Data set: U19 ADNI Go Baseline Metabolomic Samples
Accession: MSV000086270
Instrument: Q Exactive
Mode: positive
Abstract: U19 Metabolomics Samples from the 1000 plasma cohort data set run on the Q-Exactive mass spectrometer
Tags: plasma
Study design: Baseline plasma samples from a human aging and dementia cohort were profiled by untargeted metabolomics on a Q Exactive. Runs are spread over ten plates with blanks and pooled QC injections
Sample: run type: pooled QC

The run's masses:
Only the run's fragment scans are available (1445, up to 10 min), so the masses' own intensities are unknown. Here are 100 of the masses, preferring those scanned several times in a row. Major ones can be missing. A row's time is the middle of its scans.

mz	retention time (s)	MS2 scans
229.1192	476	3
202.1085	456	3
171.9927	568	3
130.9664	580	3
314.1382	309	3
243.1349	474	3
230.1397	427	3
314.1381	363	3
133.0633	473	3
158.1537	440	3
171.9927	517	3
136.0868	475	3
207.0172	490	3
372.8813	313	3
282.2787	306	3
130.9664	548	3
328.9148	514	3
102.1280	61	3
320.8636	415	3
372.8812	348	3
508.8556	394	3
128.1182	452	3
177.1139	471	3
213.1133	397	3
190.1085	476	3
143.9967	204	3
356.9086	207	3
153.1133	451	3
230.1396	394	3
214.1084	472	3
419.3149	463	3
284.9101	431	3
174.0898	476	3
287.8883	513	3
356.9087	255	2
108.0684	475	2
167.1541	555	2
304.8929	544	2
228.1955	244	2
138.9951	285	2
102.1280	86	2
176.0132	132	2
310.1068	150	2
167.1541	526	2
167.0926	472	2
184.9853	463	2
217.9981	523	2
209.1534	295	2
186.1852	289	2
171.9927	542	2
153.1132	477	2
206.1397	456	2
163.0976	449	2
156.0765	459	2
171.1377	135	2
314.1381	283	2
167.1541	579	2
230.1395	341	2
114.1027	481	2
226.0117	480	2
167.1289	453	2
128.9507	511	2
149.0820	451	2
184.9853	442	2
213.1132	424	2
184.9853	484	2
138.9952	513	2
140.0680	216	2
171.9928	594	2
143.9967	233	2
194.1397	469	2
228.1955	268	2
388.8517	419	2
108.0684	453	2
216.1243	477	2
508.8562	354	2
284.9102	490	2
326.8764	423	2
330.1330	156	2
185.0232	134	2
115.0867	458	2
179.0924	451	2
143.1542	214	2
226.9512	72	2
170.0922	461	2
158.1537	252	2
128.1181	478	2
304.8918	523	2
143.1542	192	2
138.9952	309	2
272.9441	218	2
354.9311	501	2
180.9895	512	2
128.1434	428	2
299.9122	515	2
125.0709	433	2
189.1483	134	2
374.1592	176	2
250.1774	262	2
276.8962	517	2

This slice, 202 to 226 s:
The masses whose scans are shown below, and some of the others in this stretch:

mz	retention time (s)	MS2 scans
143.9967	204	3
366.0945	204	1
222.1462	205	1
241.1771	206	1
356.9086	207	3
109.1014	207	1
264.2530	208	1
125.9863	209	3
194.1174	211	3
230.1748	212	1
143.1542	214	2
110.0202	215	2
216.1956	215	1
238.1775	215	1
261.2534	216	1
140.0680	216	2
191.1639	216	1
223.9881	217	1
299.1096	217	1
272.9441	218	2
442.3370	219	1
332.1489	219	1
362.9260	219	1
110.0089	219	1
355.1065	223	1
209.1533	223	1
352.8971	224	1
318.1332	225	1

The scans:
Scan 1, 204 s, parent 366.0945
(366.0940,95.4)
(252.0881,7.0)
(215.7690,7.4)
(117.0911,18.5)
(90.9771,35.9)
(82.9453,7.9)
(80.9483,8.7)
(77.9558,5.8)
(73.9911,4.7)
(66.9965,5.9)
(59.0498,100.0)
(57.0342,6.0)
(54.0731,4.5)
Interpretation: Likely formula C18H17NO6 ([M+Na]+, ion C18H17NNaO6+). Another ion of the same compound would help confirm this.
Peak formulas, by exact mass: 366.0940: C18H17NNaO6+ (precursor) | 59.0498: C3H7O+ | 57.0342: C3H5O+

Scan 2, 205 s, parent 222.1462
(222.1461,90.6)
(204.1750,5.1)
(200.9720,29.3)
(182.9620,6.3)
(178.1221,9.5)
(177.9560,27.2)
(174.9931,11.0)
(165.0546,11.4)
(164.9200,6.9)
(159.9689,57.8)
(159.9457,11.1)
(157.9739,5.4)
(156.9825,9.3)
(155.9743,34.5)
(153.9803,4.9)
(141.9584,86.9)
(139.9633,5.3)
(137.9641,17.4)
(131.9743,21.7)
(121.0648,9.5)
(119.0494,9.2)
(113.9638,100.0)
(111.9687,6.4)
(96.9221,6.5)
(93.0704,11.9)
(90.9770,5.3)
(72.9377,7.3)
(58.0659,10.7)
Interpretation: Likely inorganic or metal-containing ion.

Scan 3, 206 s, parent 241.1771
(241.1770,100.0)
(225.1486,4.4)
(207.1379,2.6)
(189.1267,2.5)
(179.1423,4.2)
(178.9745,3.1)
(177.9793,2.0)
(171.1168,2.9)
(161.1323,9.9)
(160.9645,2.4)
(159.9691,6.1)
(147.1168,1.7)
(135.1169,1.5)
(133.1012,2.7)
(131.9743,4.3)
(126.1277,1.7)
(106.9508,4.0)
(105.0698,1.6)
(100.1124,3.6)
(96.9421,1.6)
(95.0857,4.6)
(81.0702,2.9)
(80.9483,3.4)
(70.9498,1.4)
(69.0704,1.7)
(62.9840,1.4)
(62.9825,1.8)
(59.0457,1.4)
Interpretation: Best ion formula, uncertain: C12H26NaO3+. This spectrum alone may not be enough to confirm it.

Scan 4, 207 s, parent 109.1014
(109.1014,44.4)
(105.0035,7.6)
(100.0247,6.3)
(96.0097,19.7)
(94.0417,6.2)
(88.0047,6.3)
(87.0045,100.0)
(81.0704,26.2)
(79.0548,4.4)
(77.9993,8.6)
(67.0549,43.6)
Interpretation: Ion formula C8H13+; adduct and structure open. This scan alone may not settle the call.

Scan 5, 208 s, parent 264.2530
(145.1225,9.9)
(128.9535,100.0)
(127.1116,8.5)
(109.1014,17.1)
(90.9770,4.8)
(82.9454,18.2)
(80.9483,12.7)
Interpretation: Formula: undetermined. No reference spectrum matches.

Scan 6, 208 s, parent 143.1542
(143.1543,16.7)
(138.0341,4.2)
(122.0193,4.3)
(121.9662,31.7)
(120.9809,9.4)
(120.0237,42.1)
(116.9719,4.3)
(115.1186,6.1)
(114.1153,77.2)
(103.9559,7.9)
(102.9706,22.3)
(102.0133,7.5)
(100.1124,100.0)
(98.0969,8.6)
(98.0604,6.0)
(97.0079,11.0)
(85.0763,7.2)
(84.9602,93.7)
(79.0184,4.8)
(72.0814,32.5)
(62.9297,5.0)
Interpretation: Likely formula C8H18N2 ([M+H]+, ion C8H19N2+).
Peak formulas, by exact mass: 143.1543: C8H19N2+ (precursor) | 100.1124: C6H14N+ | 98.0969: C6H12N+ | 85.0763: C4H9N2+ | 72.0814: C4H10N+

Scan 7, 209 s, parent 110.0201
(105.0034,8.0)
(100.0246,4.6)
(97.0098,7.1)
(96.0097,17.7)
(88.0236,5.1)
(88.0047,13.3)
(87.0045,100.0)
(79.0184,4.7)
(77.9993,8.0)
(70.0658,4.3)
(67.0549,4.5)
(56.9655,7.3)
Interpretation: Likely inorganic or metal-containing ion. This scan alone may not settle the call.

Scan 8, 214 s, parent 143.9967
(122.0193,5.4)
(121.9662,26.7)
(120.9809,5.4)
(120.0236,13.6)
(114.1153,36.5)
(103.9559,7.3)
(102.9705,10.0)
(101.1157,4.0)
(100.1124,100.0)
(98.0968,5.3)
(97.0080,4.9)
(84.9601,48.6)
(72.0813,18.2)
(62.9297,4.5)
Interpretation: Formula: undetermined. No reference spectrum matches.

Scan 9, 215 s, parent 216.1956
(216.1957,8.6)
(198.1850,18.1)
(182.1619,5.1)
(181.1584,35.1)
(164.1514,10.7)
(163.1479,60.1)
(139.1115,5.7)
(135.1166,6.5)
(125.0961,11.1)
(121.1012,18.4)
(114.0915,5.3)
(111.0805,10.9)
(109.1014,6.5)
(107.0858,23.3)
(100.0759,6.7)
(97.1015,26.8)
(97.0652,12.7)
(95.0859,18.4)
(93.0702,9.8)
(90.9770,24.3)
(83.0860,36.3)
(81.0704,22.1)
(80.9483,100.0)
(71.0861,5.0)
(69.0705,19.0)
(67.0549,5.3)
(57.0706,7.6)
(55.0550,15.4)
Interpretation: Ion formula C12H26NO2+; adduct and structure open.
Peak formulas, by exact mass: 216.1957: C12H26NO2+ (precursor) | 198.1850: C12H24NO+ | 181.1584: C12H21O+ | 163.1479: C12H19+ | 139.1115: C9H15O+ | 135.1166: C10H15+ | 121.1012: C9H13+ | 114.0915: C6H12NO+ | 111.0805: C7H11O+ | 109.1014: C8H13+ | 107.0858: C8H11+ | 100.0759: C5H10NO+ | 97.1015: C7H13+ | 97.0652: C6H9O+ | 95.0859: C7H11+ | 93.0702: C7H9+ | 83.0860: C6H11+ | 81.0704: C6H9+ | 71.0861: C5H11+ | 69.0705: C5H9+ | 67.0549: C5H7+ | 57.0706: C4H9+ | 55.0550: C4H7+
Ranked candidates for C12H25NO2 [M+H]+: 12-hydroxydodecanamide, NC(=O)CCCCCCCCCCCO (15%) | 3-hydroxydodecanamide, CCCCCCCCCC(O)CC(N)=O (7%) | something else (78%)

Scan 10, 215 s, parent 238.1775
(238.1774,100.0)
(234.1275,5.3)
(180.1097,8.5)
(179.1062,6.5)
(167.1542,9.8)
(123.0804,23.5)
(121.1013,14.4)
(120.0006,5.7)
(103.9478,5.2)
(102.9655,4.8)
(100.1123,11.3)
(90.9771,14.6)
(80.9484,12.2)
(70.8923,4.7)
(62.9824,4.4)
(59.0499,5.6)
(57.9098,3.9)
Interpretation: Ion formula C12H25NNaO2+; adduct and structure open. Another ion of the same compound would help confirm this.

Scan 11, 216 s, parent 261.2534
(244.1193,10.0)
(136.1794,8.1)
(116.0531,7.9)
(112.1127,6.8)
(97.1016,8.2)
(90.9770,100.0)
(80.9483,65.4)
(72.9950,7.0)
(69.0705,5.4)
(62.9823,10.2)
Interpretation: Best ion formula, uncertain: C14H33N2O2+. Another ion of the same compound would help confirm this. Some main peaks are unassigned, so the spectrum may be mixed.

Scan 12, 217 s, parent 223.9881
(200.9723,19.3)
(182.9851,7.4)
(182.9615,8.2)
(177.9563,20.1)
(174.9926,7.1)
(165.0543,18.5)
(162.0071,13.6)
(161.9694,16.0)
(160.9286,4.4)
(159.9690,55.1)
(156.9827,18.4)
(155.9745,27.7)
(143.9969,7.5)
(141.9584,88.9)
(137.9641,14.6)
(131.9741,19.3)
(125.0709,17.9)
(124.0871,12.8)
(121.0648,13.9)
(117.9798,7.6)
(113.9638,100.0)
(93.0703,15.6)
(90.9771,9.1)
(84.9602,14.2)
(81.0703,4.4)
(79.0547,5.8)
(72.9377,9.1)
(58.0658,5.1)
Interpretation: Likely inorganic or metal-containing ion.

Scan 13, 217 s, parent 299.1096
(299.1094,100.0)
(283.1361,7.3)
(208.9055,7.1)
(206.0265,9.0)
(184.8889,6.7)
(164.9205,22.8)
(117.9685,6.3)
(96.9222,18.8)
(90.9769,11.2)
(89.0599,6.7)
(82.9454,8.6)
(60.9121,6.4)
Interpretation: Ion formula C12H20NaO7+; adduct and structure open. Another ion of the same compound would help confirm this.

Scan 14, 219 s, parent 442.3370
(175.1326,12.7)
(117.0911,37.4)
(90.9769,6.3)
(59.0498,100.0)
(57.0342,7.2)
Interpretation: [M+NH4]+ of C21H44O8, probably PPG (7), CC(O)COC(C)COC(C)COC(C)COC(C)COC(C)COC(C)CO.
Peak formulas, by exact mass: 175.1326: C9H19O3+ | 117.0911: C6H13O2+ | 59.0498: C3H7O+ | 57.0342: C3H5O+
Ranked candidates for C21H44O8 [M+NH4]+: PPG (7), CC(O)COC(C)COC(C)COC(C)COC(C)COC(C)COC(C)CO (85%) | CC(O)COCC(C)OCC(C)OCC(C)OCC(C)OCC(C)OCC(C)O (3%) | something else (12%)

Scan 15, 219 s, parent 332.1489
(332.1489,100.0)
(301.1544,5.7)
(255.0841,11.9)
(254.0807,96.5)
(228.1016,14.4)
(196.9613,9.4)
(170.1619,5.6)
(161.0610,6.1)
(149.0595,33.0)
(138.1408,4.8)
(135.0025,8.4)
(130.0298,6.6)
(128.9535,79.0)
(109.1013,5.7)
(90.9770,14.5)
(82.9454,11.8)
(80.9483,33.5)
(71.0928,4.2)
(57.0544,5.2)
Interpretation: Best ion formula, uncertain: C18H22NO5+.

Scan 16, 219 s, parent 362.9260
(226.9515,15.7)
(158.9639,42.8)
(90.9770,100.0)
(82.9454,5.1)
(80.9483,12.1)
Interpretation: Likely salt cluster ion.

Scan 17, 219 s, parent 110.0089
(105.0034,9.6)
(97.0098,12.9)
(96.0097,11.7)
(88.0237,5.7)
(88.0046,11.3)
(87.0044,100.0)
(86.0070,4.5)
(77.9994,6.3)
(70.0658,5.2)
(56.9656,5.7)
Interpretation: Probably not a sample metabolite as such: magnesium adduct ion, MgC3H4NO2+.

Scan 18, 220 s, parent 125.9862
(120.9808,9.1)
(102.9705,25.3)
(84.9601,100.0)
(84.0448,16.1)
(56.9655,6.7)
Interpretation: Probably not a sample metabolite as such: calcium adduct ion, CaC3H4NO2+.

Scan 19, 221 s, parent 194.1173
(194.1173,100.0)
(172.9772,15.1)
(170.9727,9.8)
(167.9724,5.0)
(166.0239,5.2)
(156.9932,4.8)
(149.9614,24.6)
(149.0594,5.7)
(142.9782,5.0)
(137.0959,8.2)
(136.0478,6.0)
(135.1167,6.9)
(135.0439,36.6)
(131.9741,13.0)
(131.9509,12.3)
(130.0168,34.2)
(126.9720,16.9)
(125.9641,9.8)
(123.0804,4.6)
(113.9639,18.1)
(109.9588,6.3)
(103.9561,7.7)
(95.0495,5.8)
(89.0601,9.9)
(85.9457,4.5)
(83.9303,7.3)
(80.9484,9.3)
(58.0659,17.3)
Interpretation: Ion formula C11H16NO2+; adduct and structure open. This scan alone may not settle the call.

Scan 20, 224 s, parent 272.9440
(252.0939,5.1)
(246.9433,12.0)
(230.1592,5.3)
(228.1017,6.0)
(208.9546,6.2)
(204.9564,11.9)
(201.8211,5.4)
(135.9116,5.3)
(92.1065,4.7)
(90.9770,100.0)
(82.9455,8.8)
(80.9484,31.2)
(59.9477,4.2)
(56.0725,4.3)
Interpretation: Likely inorganic or metal-containing ion.

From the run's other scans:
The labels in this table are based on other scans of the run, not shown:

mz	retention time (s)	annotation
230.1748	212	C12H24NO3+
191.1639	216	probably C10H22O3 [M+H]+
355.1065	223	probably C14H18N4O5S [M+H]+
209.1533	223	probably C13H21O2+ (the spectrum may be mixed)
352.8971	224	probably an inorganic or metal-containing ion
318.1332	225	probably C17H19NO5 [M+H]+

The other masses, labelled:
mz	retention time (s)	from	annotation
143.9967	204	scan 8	not assigned
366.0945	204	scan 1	probably C18H17NO6 [M+Na]+
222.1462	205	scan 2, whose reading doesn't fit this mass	not assigned
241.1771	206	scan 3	tentatively C12H26NaO3+
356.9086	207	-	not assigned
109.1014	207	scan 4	probably C8H13+
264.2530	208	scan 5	not assigned
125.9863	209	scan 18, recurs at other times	probably a calcium adduct ion (perhaps background, or a peak's tail)
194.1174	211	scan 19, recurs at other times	probably C11H16NO2+ (perhaps background, or a peak's tail)
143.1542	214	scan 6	probably C8H18N2 [M+H]+
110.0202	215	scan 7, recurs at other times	probably an inorganic or metal-containing ion (perhaps background, or a peak's tail)
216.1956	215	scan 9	C12H26NO2+
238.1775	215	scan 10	probably C12H25NNaO2+
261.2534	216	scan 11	tentatively C14H33N2O2+ (the spectrum may be mixed)
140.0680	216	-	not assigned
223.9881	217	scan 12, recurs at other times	probably an inorganic or metal-containing ion (perhaps background, or a peak's tail)
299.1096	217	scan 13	probably C12H20NaO7+
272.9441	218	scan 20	probably an inorganic or metal-containing ion
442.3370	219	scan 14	likely PPG (7), C21H44O8 [M+NH4]+, usually a lab contaminant
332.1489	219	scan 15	tentatively C18H22NO5+
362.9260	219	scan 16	probably a salt cluster ion
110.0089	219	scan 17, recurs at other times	probably a magnesium adduct ion (perhaps background, or a peak's tail)